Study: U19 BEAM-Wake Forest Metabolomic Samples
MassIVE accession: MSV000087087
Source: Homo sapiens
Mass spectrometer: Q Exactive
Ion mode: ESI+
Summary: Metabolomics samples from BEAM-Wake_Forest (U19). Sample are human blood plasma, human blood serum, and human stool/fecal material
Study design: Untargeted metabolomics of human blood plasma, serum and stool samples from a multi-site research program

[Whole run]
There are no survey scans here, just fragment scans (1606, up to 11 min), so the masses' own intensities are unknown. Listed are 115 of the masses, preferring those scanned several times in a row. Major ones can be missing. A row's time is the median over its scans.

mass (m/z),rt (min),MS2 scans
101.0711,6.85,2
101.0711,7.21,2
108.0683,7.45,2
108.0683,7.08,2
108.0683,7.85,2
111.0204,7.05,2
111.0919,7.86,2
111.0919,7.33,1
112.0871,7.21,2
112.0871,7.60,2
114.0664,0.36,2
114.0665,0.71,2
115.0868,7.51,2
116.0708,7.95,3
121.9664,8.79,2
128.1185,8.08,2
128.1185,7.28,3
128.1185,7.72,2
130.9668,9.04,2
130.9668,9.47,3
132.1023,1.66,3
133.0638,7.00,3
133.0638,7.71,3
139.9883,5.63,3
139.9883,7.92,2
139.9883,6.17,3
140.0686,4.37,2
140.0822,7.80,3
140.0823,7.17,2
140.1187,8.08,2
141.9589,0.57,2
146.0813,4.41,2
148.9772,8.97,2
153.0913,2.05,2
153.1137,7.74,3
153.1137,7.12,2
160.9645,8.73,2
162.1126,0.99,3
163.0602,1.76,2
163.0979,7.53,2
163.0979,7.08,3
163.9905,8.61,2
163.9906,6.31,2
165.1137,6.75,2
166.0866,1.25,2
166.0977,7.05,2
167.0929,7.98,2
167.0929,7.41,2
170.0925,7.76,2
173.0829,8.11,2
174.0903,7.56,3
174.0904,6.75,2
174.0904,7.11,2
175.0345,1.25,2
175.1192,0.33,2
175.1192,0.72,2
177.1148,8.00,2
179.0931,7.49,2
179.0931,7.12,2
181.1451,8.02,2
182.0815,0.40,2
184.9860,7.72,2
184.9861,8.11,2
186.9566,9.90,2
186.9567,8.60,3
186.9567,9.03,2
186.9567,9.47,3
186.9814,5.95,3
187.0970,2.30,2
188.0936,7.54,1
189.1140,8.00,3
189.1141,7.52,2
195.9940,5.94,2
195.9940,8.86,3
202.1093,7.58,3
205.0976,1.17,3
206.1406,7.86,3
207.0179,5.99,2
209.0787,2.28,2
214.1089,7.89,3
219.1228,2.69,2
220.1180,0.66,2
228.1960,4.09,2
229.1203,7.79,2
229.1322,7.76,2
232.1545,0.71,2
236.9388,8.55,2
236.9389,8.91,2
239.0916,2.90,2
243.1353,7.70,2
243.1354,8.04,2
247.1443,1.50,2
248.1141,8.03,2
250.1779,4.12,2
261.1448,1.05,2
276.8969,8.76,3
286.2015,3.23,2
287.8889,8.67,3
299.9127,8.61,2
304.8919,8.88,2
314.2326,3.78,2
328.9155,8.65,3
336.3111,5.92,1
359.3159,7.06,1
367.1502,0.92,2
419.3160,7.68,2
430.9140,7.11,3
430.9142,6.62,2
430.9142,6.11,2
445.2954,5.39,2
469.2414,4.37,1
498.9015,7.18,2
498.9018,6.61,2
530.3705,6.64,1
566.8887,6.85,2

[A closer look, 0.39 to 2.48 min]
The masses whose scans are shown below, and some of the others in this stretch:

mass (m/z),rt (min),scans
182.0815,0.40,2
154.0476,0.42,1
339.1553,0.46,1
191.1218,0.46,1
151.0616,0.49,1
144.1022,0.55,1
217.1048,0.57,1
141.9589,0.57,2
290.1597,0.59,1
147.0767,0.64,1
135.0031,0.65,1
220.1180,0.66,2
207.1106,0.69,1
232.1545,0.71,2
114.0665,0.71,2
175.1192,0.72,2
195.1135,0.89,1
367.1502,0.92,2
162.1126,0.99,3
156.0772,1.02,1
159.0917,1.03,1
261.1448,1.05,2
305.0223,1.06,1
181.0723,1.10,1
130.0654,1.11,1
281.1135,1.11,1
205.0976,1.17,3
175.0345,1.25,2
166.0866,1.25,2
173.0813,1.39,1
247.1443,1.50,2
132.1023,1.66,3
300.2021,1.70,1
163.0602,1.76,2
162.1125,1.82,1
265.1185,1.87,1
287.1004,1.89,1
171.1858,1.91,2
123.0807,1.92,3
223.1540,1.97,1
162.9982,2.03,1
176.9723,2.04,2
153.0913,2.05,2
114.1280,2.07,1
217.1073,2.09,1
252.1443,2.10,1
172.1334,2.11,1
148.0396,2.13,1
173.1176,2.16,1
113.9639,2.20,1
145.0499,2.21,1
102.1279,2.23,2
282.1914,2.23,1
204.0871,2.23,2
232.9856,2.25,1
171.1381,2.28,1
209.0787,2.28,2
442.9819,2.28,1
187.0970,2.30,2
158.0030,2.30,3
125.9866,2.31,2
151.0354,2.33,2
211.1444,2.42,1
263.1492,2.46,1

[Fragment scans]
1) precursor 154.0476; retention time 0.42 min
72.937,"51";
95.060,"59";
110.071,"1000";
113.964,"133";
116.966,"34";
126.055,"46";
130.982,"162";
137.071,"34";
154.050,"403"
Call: The ion is C5H9NNaO3+. This ion alone may not settle the call.

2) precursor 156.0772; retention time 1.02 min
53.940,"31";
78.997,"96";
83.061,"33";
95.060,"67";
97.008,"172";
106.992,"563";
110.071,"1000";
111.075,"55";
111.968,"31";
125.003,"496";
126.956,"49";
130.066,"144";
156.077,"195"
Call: C6H9N3O2, seen as [M+H]+; assigned to histidine, NC(Cc1c[nH]cn1)C(=O)O. Much of the strong signal is not assigned to this ion.

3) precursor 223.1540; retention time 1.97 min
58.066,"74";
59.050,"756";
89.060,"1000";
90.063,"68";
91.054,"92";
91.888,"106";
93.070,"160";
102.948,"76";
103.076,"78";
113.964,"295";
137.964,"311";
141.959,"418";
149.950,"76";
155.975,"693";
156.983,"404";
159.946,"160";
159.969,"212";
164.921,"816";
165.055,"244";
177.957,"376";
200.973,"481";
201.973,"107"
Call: C10H23O5+; most likely C10H22O5 as [M+H]+. No structure assigned. Much of the strong signal is not assigned to this ion.

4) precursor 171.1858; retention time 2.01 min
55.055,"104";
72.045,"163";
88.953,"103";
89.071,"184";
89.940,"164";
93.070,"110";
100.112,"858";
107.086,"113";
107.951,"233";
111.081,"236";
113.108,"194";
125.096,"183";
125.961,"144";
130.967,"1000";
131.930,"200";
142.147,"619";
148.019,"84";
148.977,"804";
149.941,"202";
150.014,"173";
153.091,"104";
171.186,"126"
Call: The ion is C10H23N2+. A better scan would help confirm this. Much of the strong signal is not assigned to this ion.

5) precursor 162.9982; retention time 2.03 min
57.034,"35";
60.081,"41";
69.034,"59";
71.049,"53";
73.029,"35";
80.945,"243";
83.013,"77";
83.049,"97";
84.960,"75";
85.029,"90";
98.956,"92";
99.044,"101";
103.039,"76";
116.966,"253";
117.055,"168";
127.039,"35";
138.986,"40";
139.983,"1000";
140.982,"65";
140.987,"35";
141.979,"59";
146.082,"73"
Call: Likely inorganic or metal-containing ion. A better scan would help confirm this. Estimated probability 0.78.

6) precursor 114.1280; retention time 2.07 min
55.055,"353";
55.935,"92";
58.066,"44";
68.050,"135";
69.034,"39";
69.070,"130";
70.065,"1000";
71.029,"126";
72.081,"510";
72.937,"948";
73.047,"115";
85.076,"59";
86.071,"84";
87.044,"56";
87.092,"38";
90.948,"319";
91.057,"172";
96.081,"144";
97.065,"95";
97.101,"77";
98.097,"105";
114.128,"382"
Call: C7H16N+; most likely C7H15N as [M+H]+. No structure assigned. Estimated probability 0.78.
Peak assignments: 55.055 C4H7+ (C3H9N lost); 58.066 C3H8N+ (C4H8 lost); 69.070 C5H9+ (C2H7N lost); 70.065 C4H8N+ (C3H8 lost); 72.081 C4H10N+ (C3H6 lost); 97.101 C7H13+ (NH3 lost); 98.097 C6H12N+ (CH4 lost); 114.128 C7H16N+ precursor

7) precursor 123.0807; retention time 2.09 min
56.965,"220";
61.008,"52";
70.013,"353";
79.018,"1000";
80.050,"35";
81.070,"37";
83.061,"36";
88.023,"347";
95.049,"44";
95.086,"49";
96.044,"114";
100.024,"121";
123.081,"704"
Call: C8H11O+; most likely C8H10O as [M+H]+. No structure assigned.

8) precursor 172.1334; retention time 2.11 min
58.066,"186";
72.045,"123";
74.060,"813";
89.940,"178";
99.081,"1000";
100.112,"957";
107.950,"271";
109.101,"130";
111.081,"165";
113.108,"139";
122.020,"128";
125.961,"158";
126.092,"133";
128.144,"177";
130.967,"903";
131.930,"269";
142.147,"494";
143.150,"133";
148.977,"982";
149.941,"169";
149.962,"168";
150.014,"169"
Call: C9H18NO2+; most likely C9H17NO2 as [M+H]+. No structure assigned. Much of the strong signal is not assigned to this ion.

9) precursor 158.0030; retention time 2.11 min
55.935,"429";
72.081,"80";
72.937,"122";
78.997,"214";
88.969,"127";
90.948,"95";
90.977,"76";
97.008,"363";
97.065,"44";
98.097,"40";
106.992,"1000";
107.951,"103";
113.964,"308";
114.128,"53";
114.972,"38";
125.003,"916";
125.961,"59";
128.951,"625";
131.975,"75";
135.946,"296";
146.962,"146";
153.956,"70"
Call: Reads as iron adduct ion (FeC5H10O2+). A better scan would help confirm this. Estimated probability 0.95.

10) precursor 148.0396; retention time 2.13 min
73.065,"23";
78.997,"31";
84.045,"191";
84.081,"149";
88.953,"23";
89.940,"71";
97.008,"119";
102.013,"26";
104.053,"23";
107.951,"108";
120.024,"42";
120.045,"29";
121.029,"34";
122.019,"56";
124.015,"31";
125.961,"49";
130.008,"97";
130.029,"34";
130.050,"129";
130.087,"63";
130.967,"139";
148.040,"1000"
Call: Ion formula probably C8H6NO2+. This spectrum alone may not be enough to confirm it.

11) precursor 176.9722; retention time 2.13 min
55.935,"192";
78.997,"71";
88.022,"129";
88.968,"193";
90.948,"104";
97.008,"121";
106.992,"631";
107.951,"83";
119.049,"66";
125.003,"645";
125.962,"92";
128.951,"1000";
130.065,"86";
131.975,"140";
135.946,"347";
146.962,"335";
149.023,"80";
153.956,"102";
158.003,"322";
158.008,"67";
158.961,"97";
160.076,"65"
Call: Likely inorganic or metal-containing ion. Estimated probability 0.80.

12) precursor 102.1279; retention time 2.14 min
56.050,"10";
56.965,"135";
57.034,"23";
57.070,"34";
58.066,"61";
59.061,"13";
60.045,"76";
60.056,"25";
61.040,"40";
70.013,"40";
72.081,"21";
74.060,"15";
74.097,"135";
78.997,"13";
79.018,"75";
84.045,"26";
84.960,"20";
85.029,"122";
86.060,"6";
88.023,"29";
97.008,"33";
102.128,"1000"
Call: C6H16N+; most likely C6H15N as [M+H]+. No structure assigned.

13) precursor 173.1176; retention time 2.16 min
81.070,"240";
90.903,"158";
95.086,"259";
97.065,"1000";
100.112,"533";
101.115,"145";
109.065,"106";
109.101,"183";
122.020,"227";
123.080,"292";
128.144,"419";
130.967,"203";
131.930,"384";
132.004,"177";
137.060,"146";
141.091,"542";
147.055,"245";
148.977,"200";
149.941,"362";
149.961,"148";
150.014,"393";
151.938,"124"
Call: C9H17O3+; most likely C9H16O3 as [M+H]+. No structure assigned. Much of the strong signal is not assigned to this ion.

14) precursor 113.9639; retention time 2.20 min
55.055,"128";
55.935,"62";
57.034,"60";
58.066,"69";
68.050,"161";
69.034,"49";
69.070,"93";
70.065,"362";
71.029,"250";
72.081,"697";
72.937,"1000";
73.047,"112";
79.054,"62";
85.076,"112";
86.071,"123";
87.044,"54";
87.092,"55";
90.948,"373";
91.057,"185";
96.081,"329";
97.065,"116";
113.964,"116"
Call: Reads as iron adduct ion (FeC2H4NO+). A better scan would help confirm this. Estimated probability 0.95.

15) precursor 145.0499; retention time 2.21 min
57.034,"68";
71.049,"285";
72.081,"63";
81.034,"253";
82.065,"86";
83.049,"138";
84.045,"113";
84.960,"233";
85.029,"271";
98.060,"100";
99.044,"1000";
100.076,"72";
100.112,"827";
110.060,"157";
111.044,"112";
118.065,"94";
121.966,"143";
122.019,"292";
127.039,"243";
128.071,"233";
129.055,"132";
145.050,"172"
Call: The ion is C6H9O4+.

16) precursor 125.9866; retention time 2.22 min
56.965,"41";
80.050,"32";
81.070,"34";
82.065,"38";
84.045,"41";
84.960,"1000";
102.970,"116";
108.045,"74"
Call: Reads as calcium adduct ion (CaC3H4NO2+). Estimated probability 0.65.

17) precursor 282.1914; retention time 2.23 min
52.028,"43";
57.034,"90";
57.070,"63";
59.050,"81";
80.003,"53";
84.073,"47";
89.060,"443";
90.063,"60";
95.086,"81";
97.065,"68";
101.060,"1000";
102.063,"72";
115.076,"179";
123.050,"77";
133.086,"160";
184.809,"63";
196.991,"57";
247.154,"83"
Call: Tentatively 18-Crown-6, C1COCCOCCOCCOCCOCCO1 (C12H24O6, [M+NH4]+). Estimated probability 0.57.
Peak assignments: 57.034 C3H5O+; 57.070 C4H9+; 59.050 C3H7O+; 89.060 C4H9O2+; 95.086 C7H11+; 97.065 C6H9O+; 101.060 C5H9O2+; 115.076 C6H11O2+; 133.086 C6H13O3+; 247.154 C12H23O5+ (H2O + NH3 lost)
Possible structures for C12H24O6 [M+NH4]+ (probability): 57% 18-Crown-6, C1COCCOCCOCCOCCOCCO1; 4% 15-methyl-1,4,7,10,13-pentaoxacyclohexadecan-15-ol, CC1(O)COCCOCCOCCOCCOC1; 3% CC(=O)CCOCCOCCOCCOCCO; 36% something else

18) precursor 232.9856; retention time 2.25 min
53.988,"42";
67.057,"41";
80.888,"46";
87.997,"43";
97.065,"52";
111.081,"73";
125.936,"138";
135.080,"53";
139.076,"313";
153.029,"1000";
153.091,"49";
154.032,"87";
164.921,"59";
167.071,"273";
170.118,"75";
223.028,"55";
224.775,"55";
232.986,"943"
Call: Mass differences fit SO3 to 153.029.

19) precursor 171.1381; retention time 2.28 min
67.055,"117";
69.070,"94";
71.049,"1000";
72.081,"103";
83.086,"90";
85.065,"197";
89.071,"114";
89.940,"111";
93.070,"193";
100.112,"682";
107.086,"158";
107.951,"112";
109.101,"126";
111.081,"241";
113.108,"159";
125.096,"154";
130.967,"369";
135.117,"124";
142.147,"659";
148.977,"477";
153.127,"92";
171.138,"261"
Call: C10H19O2+; most likely C10H18O2 as [M+H]+. No structure assigned.

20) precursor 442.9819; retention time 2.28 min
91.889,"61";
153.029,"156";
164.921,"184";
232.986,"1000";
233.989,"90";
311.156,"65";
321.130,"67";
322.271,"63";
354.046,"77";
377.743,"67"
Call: Likely inorganic or metal-containing ion. Estimated probability 0.80.

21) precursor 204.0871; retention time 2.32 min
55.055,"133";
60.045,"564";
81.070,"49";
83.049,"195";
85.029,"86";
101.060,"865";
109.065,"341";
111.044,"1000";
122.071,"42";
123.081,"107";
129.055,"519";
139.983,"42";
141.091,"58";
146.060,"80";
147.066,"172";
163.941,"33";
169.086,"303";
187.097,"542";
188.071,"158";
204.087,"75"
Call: Tentative formulas, best first: C8H14NO5+ 0.60. Assuming C8H14NO5+: fragment formulas: 147.066 C6H11O4+, 129.055 C6H9O3+, 111.044 C6H7O2+, 109.065 C7H9O+, 101.060 C5H9O2+, 85.029 C4H5O2+, 83.049 C5H7O+, 81.070 C6H9+, 60.045 C2H6NO+, 55.055 C4H7+. Mass differences fit C2H5NO2 to 129.055.

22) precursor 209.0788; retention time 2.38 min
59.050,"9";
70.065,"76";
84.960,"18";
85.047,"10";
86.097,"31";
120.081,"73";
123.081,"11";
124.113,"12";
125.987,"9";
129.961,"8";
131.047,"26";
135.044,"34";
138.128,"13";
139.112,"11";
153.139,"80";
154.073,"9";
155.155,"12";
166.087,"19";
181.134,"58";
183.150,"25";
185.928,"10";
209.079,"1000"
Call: By mass alone: 123.081 C8H11O+, 70.065 C4H8N+, 59.050 C3H7O+. Commonly read as 70.065 (proline immonium), though other structures fit.

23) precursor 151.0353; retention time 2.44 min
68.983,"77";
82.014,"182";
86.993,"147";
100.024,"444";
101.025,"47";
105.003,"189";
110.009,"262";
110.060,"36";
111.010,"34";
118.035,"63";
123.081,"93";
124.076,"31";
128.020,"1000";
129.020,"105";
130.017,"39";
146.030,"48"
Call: Reads as magnesium adduct ion (MgC5H7N2O2+). Estimated probability 0.79.

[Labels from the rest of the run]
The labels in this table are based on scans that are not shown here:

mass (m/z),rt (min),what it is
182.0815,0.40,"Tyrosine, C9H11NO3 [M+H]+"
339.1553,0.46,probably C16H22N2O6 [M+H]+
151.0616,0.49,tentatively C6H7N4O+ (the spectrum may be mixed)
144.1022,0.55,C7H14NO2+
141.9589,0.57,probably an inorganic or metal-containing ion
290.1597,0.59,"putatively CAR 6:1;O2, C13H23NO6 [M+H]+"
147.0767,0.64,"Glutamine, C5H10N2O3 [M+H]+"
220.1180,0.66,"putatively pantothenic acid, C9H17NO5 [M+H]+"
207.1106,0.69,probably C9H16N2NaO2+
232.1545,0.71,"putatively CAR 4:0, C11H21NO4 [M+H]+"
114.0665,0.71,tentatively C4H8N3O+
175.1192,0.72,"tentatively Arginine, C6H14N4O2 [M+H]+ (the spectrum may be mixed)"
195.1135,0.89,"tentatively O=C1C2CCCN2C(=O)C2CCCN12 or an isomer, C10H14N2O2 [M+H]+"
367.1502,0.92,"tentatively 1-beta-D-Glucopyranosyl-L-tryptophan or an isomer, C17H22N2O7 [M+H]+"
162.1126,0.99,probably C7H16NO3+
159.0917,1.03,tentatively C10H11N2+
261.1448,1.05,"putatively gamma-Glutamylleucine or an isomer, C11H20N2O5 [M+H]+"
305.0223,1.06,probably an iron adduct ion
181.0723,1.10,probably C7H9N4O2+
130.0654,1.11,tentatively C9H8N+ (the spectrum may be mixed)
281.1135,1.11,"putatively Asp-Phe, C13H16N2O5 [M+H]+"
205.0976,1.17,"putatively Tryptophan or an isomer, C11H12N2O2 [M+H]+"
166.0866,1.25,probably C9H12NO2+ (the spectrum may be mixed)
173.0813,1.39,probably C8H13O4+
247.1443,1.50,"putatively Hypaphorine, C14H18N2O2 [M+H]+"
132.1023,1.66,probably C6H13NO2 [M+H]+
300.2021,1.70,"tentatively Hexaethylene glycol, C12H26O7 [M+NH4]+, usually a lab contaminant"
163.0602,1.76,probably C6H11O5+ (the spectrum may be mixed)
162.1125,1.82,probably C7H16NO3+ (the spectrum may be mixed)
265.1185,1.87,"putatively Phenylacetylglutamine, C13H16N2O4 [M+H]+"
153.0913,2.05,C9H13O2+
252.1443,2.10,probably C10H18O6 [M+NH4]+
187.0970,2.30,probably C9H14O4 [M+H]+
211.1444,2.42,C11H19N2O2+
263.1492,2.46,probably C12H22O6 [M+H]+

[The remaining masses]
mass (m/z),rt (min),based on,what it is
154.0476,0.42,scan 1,probably C5H9NNaO3+
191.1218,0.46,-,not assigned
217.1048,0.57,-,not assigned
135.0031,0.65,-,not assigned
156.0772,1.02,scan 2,"likely histidine, C6H9N3O2 [M+H]+ (the spectrum may be mixed)"
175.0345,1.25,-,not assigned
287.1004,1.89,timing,probably [M+Na]+ of the molecule that gives 265.1185 (putatively Phenylacetylglutamine)
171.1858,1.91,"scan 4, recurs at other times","probably C10H23N2+ (the spectrum may be mixed) (perhaps background, or a peak's tail)"
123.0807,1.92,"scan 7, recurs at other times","probably C8H10O [M+H]+ (perhaps background, or a peak's tail)"
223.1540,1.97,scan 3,probably C10H22O5 [M+H]+ (the spectrum may be mixed)
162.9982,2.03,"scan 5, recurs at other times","probably an inorganic or metal-containing ion (perhaps background, or a peak's tail)"
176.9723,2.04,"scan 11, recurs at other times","probably an inorganic or metal-containing ion (perhaps background, or a peak's tail)"
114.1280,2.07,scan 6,probably C7H15N [M+H]+
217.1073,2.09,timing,probably [M+H-H2O]+ of the molecule that gives 252.1443 (C10H18O6)
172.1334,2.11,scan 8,probably C9H17NO2 [M+H]+ (the spectrum may be mixed)
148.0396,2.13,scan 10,tentatively C8H6NO2+
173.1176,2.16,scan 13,probably C9H16O3 [M+H]+ (the spectrum may be mixed)
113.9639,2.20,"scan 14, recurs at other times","probably an iron adduct ion (perhaps background, or a peak's tail)"
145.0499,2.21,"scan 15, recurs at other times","probably C6H9O4+ (perhaps background, or a peak's tail)"
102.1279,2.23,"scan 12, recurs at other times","probably C6H15N [M+H]+ (perhaps background, or a peak's tail)"
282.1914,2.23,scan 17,"tentatively 18-Crown-6, C12H24O6 [M+NH4]+, usually a lab contaminant"
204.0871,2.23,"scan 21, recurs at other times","not assigned (perhaps background, or a peak's tail)"
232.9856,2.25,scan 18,not assigned
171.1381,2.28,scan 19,probably C10H18O2 [M+H]+
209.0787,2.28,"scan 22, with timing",probably [M+Na]+ of the molecule that gives 187.0970 (C9H14O4)
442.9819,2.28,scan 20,probably an inorganic or metal-containing ion
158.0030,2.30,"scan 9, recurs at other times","probably an iron adduct ion (perhaps background, or a peak's tail)"
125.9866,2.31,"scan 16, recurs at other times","probably a calcium adduct ion (perhaps background, or a peak's tail)"
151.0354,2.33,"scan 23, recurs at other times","probably a magnesium adduct ion (perhaps background, or a peak's tail)"

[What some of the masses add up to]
- At 1.87 min, 2 masses probably come from one molecule, putatively Phenylacetylglutamine (C13H16N2O4): 265.1185 [M+H]+ and 287.1004 [M+Na]+.
- At 2.10 min, 2 masses probably come from one molecule, C10H18O6: 252.1443 [M+NH4]+ and 217.1073 [M+H-H2O]+.
- At 2.30 min, 2 masses probably come from one molecule, C9H14O4: 187.0970 [M+H]+ and 209.0787 [M+Na]+.